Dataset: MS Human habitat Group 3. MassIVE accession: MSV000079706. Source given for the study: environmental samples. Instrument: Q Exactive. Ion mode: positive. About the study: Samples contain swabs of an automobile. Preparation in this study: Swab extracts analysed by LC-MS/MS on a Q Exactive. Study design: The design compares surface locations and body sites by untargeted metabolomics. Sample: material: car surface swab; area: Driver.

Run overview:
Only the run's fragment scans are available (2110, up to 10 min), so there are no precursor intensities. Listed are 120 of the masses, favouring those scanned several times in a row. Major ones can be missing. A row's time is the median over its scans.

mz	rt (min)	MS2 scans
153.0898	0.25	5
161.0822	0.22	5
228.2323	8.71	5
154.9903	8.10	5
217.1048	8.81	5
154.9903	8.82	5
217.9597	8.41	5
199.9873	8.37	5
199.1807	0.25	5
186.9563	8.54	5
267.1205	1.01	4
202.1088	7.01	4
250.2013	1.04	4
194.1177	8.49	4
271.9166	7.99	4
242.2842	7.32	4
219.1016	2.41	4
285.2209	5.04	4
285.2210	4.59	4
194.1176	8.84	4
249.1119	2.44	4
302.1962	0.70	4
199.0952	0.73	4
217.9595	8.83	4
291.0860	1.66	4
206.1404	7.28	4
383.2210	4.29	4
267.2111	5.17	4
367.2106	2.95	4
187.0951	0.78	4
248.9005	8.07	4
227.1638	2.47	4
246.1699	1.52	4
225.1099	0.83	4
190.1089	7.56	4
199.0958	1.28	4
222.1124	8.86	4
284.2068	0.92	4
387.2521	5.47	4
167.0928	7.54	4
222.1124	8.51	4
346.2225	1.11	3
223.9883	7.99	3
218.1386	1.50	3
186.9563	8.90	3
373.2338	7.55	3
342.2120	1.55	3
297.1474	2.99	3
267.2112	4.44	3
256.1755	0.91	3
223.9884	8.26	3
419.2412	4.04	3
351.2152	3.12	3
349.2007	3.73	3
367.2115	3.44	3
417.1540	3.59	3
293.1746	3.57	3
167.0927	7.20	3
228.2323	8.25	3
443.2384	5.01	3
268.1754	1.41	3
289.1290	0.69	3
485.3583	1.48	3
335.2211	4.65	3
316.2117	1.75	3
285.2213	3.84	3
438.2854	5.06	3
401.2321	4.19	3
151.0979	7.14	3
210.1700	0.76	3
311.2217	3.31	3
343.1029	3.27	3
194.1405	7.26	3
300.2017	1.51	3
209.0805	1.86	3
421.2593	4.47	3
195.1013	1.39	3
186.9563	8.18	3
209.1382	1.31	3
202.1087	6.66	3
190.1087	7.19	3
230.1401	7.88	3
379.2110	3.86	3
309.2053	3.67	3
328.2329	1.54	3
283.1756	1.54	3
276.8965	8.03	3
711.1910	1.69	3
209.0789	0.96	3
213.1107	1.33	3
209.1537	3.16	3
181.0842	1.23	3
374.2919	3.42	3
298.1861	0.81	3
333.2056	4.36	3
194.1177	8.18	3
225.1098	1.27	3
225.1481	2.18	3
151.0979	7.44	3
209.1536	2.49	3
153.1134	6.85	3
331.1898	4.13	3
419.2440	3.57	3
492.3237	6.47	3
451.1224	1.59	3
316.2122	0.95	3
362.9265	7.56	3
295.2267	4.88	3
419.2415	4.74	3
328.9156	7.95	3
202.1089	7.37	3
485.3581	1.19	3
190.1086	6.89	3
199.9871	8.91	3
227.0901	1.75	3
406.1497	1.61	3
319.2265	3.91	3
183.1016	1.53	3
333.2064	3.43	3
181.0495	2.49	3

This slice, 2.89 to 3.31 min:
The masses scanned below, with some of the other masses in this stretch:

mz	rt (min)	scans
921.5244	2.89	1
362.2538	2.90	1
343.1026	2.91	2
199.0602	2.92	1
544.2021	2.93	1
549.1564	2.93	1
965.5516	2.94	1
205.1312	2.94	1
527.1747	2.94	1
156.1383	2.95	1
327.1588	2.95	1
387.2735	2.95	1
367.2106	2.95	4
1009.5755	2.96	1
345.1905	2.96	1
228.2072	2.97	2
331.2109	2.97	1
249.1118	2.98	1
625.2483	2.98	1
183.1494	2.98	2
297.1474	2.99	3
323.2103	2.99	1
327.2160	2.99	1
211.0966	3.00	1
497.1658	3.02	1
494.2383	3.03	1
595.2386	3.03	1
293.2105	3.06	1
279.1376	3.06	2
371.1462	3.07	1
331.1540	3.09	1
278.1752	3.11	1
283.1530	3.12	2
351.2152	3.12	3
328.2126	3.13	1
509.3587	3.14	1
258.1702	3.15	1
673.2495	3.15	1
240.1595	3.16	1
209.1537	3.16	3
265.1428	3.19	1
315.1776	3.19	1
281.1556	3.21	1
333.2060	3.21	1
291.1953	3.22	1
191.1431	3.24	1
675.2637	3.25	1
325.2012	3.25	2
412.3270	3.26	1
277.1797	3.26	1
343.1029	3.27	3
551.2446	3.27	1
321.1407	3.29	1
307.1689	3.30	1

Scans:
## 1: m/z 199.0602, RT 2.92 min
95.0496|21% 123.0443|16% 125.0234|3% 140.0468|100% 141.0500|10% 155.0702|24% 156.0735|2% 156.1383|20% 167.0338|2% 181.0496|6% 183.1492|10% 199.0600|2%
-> Tentatively Syringic acid, COc1cc(C(=O)O)cc(OC)c1O (C9H10O5, [M+H]+). (p = 0.63). Class: Benzene and substituted derivatives.
Chance of each structure for C9H10O5 [M+H]+:
- Syringic acid, COc1cc(C(=O)O)cc(OC)c1O (63%)
- not listed (37%)
Fragment ions:
- 95.0496: C6H7O+
- 123.0443: C7H7O2+
- 140.0468: C7H8O3+•
- 155.0702: C8H11O3+
- 181.0496: C9H9O4+
- 199.0600: precursor

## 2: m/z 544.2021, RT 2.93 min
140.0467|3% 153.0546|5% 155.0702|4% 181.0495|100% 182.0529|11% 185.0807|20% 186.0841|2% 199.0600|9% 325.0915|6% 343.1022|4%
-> [M+NH4]+ of C24H30O13; a weak lead is COc1cc(C(=O)OCC2OC(Oc3cc(OC)c(OC)c(OC)c3)C(O)C(O)C2O)cc(OC)c1O or something close to it. (p = 0.53). Class: Tannins.
Chance of each structure for C24H30O13 [M+NH4]+:
- COc1cc(C(=O)OCC2OC(Oc3cc(OC)c(OC)c(OC)c3)C(O)C(O)C2O)cc(OC)c1O (38%)
- not listed (62%)
Fragment ions:
- 153.0546: C8H9O3+
- 155.0702: C8H11O3+
- 181.0495: C9H9O4+
- 185.0807: C9H13O4+
- 199.0600: C9H11O5+
- 325.0915: C15H17O8+
- 343.1022: C15H19O9+

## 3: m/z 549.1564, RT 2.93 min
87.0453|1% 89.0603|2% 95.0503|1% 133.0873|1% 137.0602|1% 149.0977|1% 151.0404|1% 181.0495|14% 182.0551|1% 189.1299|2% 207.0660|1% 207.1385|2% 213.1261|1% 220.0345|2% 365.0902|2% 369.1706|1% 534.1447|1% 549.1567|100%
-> Elutes with scan 2, and the two masses fit one molecule, C24H30O13, as [M+NH4]+ there and [M+Na]+ here. [M+Na]+ of C24H30O13; a weak lead is COc1cc(C(=O)OCC2OC(Oc3cc(OC)c(OC)c(OC)c3)C(O)C(O)C2O)cc(OC)c1O or something close to it. (p = 0.50).
Fragment ions:
- 89.0603: C4H9O2+
- 137.0602: C8H9O2+
- 181.0495: C9H9O4+
- 207.0660: C11H11O4+
- 207.1385: C13H19O2+
- 213.1261: C13H18NaO+
- 220.0345: C9H9NaO5+•
- 369.1706: C22H25O5+
- 549.1567: precursor

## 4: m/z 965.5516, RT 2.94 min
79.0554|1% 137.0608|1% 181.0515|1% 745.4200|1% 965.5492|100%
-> The ion is C42H86NaO22+. Another ion of the same compound would help confirm this.

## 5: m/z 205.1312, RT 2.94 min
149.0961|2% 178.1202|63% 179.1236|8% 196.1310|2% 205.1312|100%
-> Ion formula probably C10H18N2NaO+. (p = 0.85).
Fragment ions:
- 178.1202: C9H17NNaO+
- 205.1312: precursor

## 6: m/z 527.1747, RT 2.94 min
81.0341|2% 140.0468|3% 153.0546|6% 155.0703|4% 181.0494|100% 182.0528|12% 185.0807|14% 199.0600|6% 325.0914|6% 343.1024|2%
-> Comes out with scan 2, and the two masses fit one molecule, C24H30O13, as [M+NH4]+ there and [M+H]+ here. [M+H]+ of C24H30O13; a weak lead is COc1cc(C(=O)OCC2OC(Oc3cc(OC)c(OC)c(OC)c3)C(O)C(O)C2O)cc(OC)c1O or something close to it. (p = 0.53). Class: Tannins.
Chance of each structure for C24H30O13 [M+H]+:
- COc1cc(C(=O)OCC2OC(Oc3cc(OC)c(OC)c(OC)c3)C(O)C(O)C2O)cc(OC)c1O (12%)
- COc1cc(OC)c(OC2OC(COC(=O)c3cc(OC)c(O)c(OC)c3)C(O)C(O)C2O)c(OC)c1 (in silico) (4%)
- not listed (84%)
Fragment ions:
- 153.0546: C8H9O3+
- 181.0494: C9H9O4+
- 185.0807: C9H13O4+
- 199.0600: C9H11O5+
- 325.0914: C15H17O8+

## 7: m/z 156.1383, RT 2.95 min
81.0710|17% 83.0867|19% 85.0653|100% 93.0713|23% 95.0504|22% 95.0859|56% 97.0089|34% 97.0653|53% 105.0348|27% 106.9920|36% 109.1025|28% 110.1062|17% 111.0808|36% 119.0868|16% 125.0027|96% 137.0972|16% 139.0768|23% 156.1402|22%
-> The ion is C9H18NO+.

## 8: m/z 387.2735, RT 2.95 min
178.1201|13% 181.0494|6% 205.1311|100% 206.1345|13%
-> The ion is C20H36N4NaO2+. (p = 0.98).
Fragment ions:
- 178.1201: C9H17NNaO+
- 205.1311: C10H18N2NaO+

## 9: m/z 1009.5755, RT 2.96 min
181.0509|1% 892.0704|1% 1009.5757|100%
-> Ion formula probably C44H90NaO23+. Another ion of the same compound would help confirm this.

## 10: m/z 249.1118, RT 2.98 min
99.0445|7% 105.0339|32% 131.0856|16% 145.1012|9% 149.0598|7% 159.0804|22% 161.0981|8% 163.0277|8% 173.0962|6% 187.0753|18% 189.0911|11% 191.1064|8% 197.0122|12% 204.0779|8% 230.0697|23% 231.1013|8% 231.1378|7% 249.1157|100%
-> Losses from the precursor: H2O to 231.1013, C2H4O2 to 189.0911. Low-mass fragments fit 145.1012 C11H13+, 131.0856 C10H11+, 99.0445 C5H7O2+.

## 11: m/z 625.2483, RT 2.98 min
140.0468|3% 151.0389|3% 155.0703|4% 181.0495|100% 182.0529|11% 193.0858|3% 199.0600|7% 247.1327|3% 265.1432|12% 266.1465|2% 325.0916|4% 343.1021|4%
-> [M+H]+ of C30H40O14; a weak lead is COc1cc(C(=O)OCC2OC(OC3CC4(C)COC(C)(C3)C4(O)C=CC(C)=CC(=O)O)C(O)C(O)C2O)cc(OC)c1O or something close to it. (p = 0.64). Class: Tannins.
Fragment ions:
- 155.0703: C8H11O3+
- 181.0495: C9H9O4+
- 199.0600: C9H11O5+
- 265.1432: C15H21O4+

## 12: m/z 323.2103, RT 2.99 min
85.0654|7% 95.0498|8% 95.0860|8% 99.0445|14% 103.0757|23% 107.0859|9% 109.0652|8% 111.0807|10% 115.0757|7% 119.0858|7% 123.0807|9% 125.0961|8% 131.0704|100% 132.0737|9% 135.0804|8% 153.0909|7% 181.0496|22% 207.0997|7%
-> Low-mass fragments fit 135.0804 C9H11O+, 131.0704 C6H11O3+, 125.0961 C8H13O+, 123.0807 C8H11O+, 119.0858 C9H11+, 115.0757 C6H11O2+, 111.0807 C7H11O+, 109.0652 C7H9O+, 107.0859 C8H11+, 103.0757 C5H11O2+, 99.0445 C5H7O2+, 95.0860 C7H11+, 95.0498 C6H7O+, 85.0654 C5H9O+.

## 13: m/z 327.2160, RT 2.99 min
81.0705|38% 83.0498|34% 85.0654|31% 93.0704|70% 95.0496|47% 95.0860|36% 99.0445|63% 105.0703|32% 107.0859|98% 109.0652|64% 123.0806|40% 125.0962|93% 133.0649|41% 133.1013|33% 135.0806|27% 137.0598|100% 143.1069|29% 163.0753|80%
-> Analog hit: FA 18:3;O2 | [M+H-H2O]+ | delta +34.0055 | +H2O2. That gives C18H31O5+. The scaffold is a hypothesis.
Fragment ions:
- 81.0705: C6H9+
- 83.0498: C5H7O+
- 85.0654: C5H9O+
- 93.0704: C7H9+
- 95.0496: C6H7O+
- 95.0860: C7H11+
- 105.0703: C8H9+
- 107.0859: C8H11+
- 109.0652: C7H9O+
- 123.0806: C8H11O+
- 125.0962: C8H13O+
- 133.1013: C10H13+
- 135.0806: C9H11O+
- 143.1069: C8H15O2+

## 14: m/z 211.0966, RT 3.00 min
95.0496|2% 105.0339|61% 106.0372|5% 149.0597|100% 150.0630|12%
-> Likely 2-(2-Hydroxyethoxy)ethyl benzoate, O=C(OCCOCCO)c1ccccc1 (C11H14O4, [M+H]+). (p = 0.76). Class: Benzene and substituted derivatives.
Chance of each structure for C11H14O4 [M+H]+:
- 2-(2-Hydroxyethoxy)ethyl benzoate, O=C(OCCOCCO)c1ccccc1 (76%)
- not listed (24%)
Fragment ions:
- 105.0339: C7H5O+ benzoyl
- 149.0597: C9H9O2+ (piece *CCOC(=O)c1ccccc1)

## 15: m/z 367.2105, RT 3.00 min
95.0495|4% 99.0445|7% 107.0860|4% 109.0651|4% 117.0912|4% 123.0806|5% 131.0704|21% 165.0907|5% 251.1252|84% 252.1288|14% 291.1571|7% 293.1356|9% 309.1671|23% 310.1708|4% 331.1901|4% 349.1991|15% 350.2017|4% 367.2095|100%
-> Probably not a sample metabolite as such: magnesium adduct ion, MgC16H36O5Cl+. (p = 0.67)

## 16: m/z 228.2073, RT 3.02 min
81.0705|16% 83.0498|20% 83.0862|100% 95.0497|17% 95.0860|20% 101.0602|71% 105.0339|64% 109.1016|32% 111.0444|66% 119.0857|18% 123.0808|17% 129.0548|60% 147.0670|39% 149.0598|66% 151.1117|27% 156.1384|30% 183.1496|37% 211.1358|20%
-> Ion formula probably C12H26N3O+. The call may need more than this one scan.

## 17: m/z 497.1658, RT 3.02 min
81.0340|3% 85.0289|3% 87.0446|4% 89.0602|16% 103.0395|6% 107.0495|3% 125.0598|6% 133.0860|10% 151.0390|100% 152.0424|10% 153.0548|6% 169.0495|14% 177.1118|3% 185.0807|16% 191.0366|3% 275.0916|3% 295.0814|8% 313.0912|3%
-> The ion is C23H29O12+. (p = 1.00).
Fragment ions:
- 87.0446: C4H7O2+
- 89.0602: C4H9O2+
- 103.0395: C4H7O3+
- 125.0598: C7H9O2+
- 133.0860: C6H13O3+
- 151.0390: C8H7O3+
- 153.0548: C8H9O3+
- 169.0495: C8H9O4+
- 185.0807: C9H13O4+
- 295.0814: C14H15O7+

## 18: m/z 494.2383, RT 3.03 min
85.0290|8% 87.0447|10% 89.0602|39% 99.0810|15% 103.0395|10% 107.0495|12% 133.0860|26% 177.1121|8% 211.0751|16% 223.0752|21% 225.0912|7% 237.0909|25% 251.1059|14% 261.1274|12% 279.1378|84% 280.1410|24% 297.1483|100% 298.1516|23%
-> Likely formula C25H32O9 ([M+NH4]+, ion C25H36NO9+). (p = 0.99).
Fragment ions:
- 85.0290: C4H5O2+
- 87.0447: C4H7O2+
- 89.0602: C4H9O2+
- 99.0810: C6H11O+
- 103.0395: C4H7O3+
- 107.0495: C7H7O+
- 133.0860: C6H13O3+
- 177.1121: C8H17O4+
- 211.0751: C14H11O2+
- 223.0752: C15H11O2+
- 225.0912: C15H13O2+
- 237.0909: C16H13O2+
- 251.1059: C17H15O2+
- 261.1274: C19H17O+
- 297.1483: C19H21O3+

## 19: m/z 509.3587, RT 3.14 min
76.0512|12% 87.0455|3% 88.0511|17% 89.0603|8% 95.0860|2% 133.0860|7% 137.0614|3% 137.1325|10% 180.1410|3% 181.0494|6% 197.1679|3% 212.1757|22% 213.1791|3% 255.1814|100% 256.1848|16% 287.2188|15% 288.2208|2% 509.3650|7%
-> Possibly a dimer of the ion at 255.1814. Low-mass fragments fit 137.1325 C10H17+, 133.0860 C6H13O3+, 89.0603 C4H9O2+.

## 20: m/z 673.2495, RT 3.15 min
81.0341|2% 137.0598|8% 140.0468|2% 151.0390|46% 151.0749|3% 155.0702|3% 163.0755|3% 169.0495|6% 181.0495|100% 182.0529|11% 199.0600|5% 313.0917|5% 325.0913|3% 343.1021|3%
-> The ion is C34H41O14+. (p = 0.97).
Fragment ions:
- 137.0598: C8H9O2+
- 151.0390: C8H7O3+
- 169.0495: C8H9O4+
- 181.0495: C9H9O4+
- 199.0600: C9H11O5+
- 313.0917: C14H17O8+

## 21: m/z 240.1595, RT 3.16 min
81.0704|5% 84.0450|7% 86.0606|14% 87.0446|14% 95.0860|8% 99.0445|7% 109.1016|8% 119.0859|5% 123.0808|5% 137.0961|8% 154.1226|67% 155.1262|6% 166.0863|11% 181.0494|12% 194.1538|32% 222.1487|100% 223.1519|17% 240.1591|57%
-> The ion is C13H22NO3+. (p = 1.00).
Fragment ions:
- 81.0704: C6H9+
- 84.0450: C4H6NO+
- 86.0606: C4H8NO+
- 87.0446: C4H7O2+
- 95.0860: C7H11+
- 99.0445: C5H7O2+
- 109.1016: C8H13+
- 119.0859: C9H11+
- 123.0808: C8H11O+
- 137.0961: C9H13O+
- 154.1226: C9H16NO+
- 166.0863: C9H12NO2+
- 194.1538: C12H20NO+
- 222.1487: C13H20NO2+
- 240.1591: precursor

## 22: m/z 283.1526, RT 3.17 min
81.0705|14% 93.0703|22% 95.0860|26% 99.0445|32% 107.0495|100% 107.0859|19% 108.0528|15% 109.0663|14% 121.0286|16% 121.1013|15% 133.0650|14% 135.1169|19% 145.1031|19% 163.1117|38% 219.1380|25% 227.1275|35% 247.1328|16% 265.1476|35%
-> Likely formula C15H22O5 ([M+H]+, ion C15H23O5+). (p = 0.93).
Fragment ions:
- 81.0705: C6H9+
- 93.0703: C7H9+
- 95.0860: C7H11+
- 99.0445: C5H7O2+
- 107.0495: C7H7O+
- 107.0859: C8H11+
- 121.0286: C7H5O2+
- 121.1013: C9H13+
- 133.0650: C9H9O+
- 135.1169: C10H15+
- 163.1117: C11H15O+
- 219.1380: C14H19O2+
- 227.1275: C12H19O4+
- 247.1328: C15H19O3+

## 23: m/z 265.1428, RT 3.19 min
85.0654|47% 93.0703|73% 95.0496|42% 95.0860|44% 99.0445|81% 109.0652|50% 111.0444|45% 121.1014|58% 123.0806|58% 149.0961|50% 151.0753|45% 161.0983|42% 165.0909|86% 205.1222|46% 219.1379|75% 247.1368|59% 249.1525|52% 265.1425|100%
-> The ion is C15H21O4+. (p = 1.00).
Fragment ions:
- 85.0654: C5H9O+
- 93.0703: C7H9+
- 95.0496: C6H7O+
- 95.0860: C7H11+
- 99.0445: C5H7O2+
- 109.0652: C7H9O+
- 111.0444: C6H7O2+
- 121.1014: C9H13+
- 123.0806: C8H11O+
- 149.0961: C10H13O+
- 151.0753: C9H11O2+
- 165.0909: C10H13O2+
- 205.1222: C13H17O2+
- 219.1379: C14H19O2+
- 265.1425: precursor

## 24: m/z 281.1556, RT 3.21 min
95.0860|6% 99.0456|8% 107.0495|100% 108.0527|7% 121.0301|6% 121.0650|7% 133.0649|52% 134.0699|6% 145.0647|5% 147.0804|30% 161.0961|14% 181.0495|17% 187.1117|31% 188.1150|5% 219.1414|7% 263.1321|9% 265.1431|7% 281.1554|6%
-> Low-mass fragments fit 121.0650 C8H9O+, 107.0495 C7H7O+, 95.0860 C7H11+.

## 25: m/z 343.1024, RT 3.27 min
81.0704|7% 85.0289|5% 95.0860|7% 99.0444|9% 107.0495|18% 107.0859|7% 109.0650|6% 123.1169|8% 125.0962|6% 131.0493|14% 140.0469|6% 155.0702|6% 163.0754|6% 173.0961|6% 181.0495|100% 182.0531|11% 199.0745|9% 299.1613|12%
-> Likely formula C15H18O9 ([M+H]+, ion C15H19O9+). (p = 0.74).
Fragment ions:
- 81.0704: C6H9+
- 85.0289: C4H5O2+
- 95.0860: C7H11+
- 99.0444: C5H7O2+
- 107.0495: C7H7O+
- 107.0859: C8H11+
- 109.0650: C7H9O+
- 123.1169: C9H15+
- 125.0962: C8H13O+
- 131.0493: C9H7O+
- 155.0702: C8H11O3+
- 163.0754: C10H11O2+
- 173.0961: C12H13O+
- 181.0495: C9H9O4+
- 199.0745: C13H11O2+

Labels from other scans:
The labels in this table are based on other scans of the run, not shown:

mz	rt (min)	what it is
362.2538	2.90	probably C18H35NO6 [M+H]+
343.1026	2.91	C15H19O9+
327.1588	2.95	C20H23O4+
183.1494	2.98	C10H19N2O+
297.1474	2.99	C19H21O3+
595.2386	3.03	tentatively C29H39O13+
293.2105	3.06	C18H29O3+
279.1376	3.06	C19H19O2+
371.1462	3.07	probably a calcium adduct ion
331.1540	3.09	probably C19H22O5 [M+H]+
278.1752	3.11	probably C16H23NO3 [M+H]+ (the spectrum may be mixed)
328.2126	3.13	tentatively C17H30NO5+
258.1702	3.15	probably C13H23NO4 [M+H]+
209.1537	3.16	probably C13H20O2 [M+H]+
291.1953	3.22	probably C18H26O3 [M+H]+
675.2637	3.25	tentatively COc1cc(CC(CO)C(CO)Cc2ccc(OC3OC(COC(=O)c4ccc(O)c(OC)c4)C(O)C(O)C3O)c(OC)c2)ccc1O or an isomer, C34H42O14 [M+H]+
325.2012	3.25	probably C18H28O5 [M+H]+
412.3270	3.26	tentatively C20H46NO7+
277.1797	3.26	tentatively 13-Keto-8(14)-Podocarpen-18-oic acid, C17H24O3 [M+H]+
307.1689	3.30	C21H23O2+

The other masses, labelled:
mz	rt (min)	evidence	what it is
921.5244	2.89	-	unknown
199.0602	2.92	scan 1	tentatively Syringic acid, C9H10O5 [M+H]+
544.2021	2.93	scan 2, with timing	probably [M+NH4]+ of the molecule that gives 527.1747 (C24H30O13)
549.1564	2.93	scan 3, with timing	probably [M+Na]+ of the molecule that gives 527.1747 (C24H30O13)
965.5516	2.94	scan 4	probably C42H86NaO22+
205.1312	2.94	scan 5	tentatively C10H18N2NaO+
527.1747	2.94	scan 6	tentatively COc1cc(C(=O)OCC2OC(Oc3cc(OC)c(OC)c(OC)c3)C(O)C(O)C2O)cc(OC)c1O or an isomer, C24H30O13 [M+H]+
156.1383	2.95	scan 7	probably C9H18NO+
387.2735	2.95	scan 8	C20H36N4NaO2+
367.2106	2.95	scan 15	probably a magnesium adduct ion
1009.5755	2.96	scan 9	tentatively C44H90NaO23+
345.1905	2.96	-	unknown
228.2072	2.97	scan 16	tentatively C12H26N3O+
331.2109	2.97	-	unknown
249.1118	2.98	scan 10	unknown
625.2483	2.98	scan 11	tentatively COc1cc(C(=O)OCC2OC(OC3CC4(C)COC(C)(C3)C4(O)C=CC(C)=CC(=O)O)C(O)C(O)C2O)cc(OC)c1O or an isomer, C30H40O14 [M+H]+
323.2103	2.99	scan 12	unknown
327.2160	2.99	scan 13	C18H31O5+
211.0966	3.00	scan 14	likely 2-(2-Hydroxyethoxy)ethyl benzoate, C11H14O4 [M+H]+, usually a lab contaminant
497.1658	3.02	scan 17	C23H29O12+
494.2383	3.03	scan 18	probably C25H32O9 [M+NH4]+
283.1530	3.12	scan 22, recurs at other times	probably C15H22O5 [M+H]+ (perhaps background, or a peak's tail)
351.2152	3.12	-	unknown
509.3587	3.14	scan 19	unknown
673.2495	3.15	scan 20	C34H41O14+
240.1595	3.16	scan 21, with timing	probably [M+H-H2O]+ of the molecule that gives 258.1702 (C13H23NO4)
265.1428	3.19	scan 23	C15H21O4+
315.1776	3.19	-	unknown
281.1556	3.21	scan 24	unknown
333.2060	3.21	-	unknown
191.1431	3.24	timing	probably [M+H-H2O]+ of the molecule that gives 209.1537 (C13H20O2)
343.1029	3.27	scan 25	probably C15H18O9 [M+H]+
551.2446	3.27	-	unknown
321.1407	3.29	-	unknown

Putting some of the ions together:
- At 2.94 min, 3 masses probably come from one molecule, tentatively COc1cc(C(=O)OCC2OC(Oc3cc(OC)c(OC)c(OC)c3)C(O)C(O)C2O)cc(OC)c1O or an isomer (C24H30O13): 527.1747 [M+H]+, 549.1564 [M+Na]+ and 544.2021 [M+NH4]+.
- At 3.15 min, 2 masses probably come from one molecule, C13H23NO4: 258.1702 [M+H]+ and 240.1595 [M+H-H2O]+.
- At 3.16 min, 2 masses probably come from one molecule, C13H20O2: 209.1537 [M+H]+ and 191.1431 [M+H-H2O]+.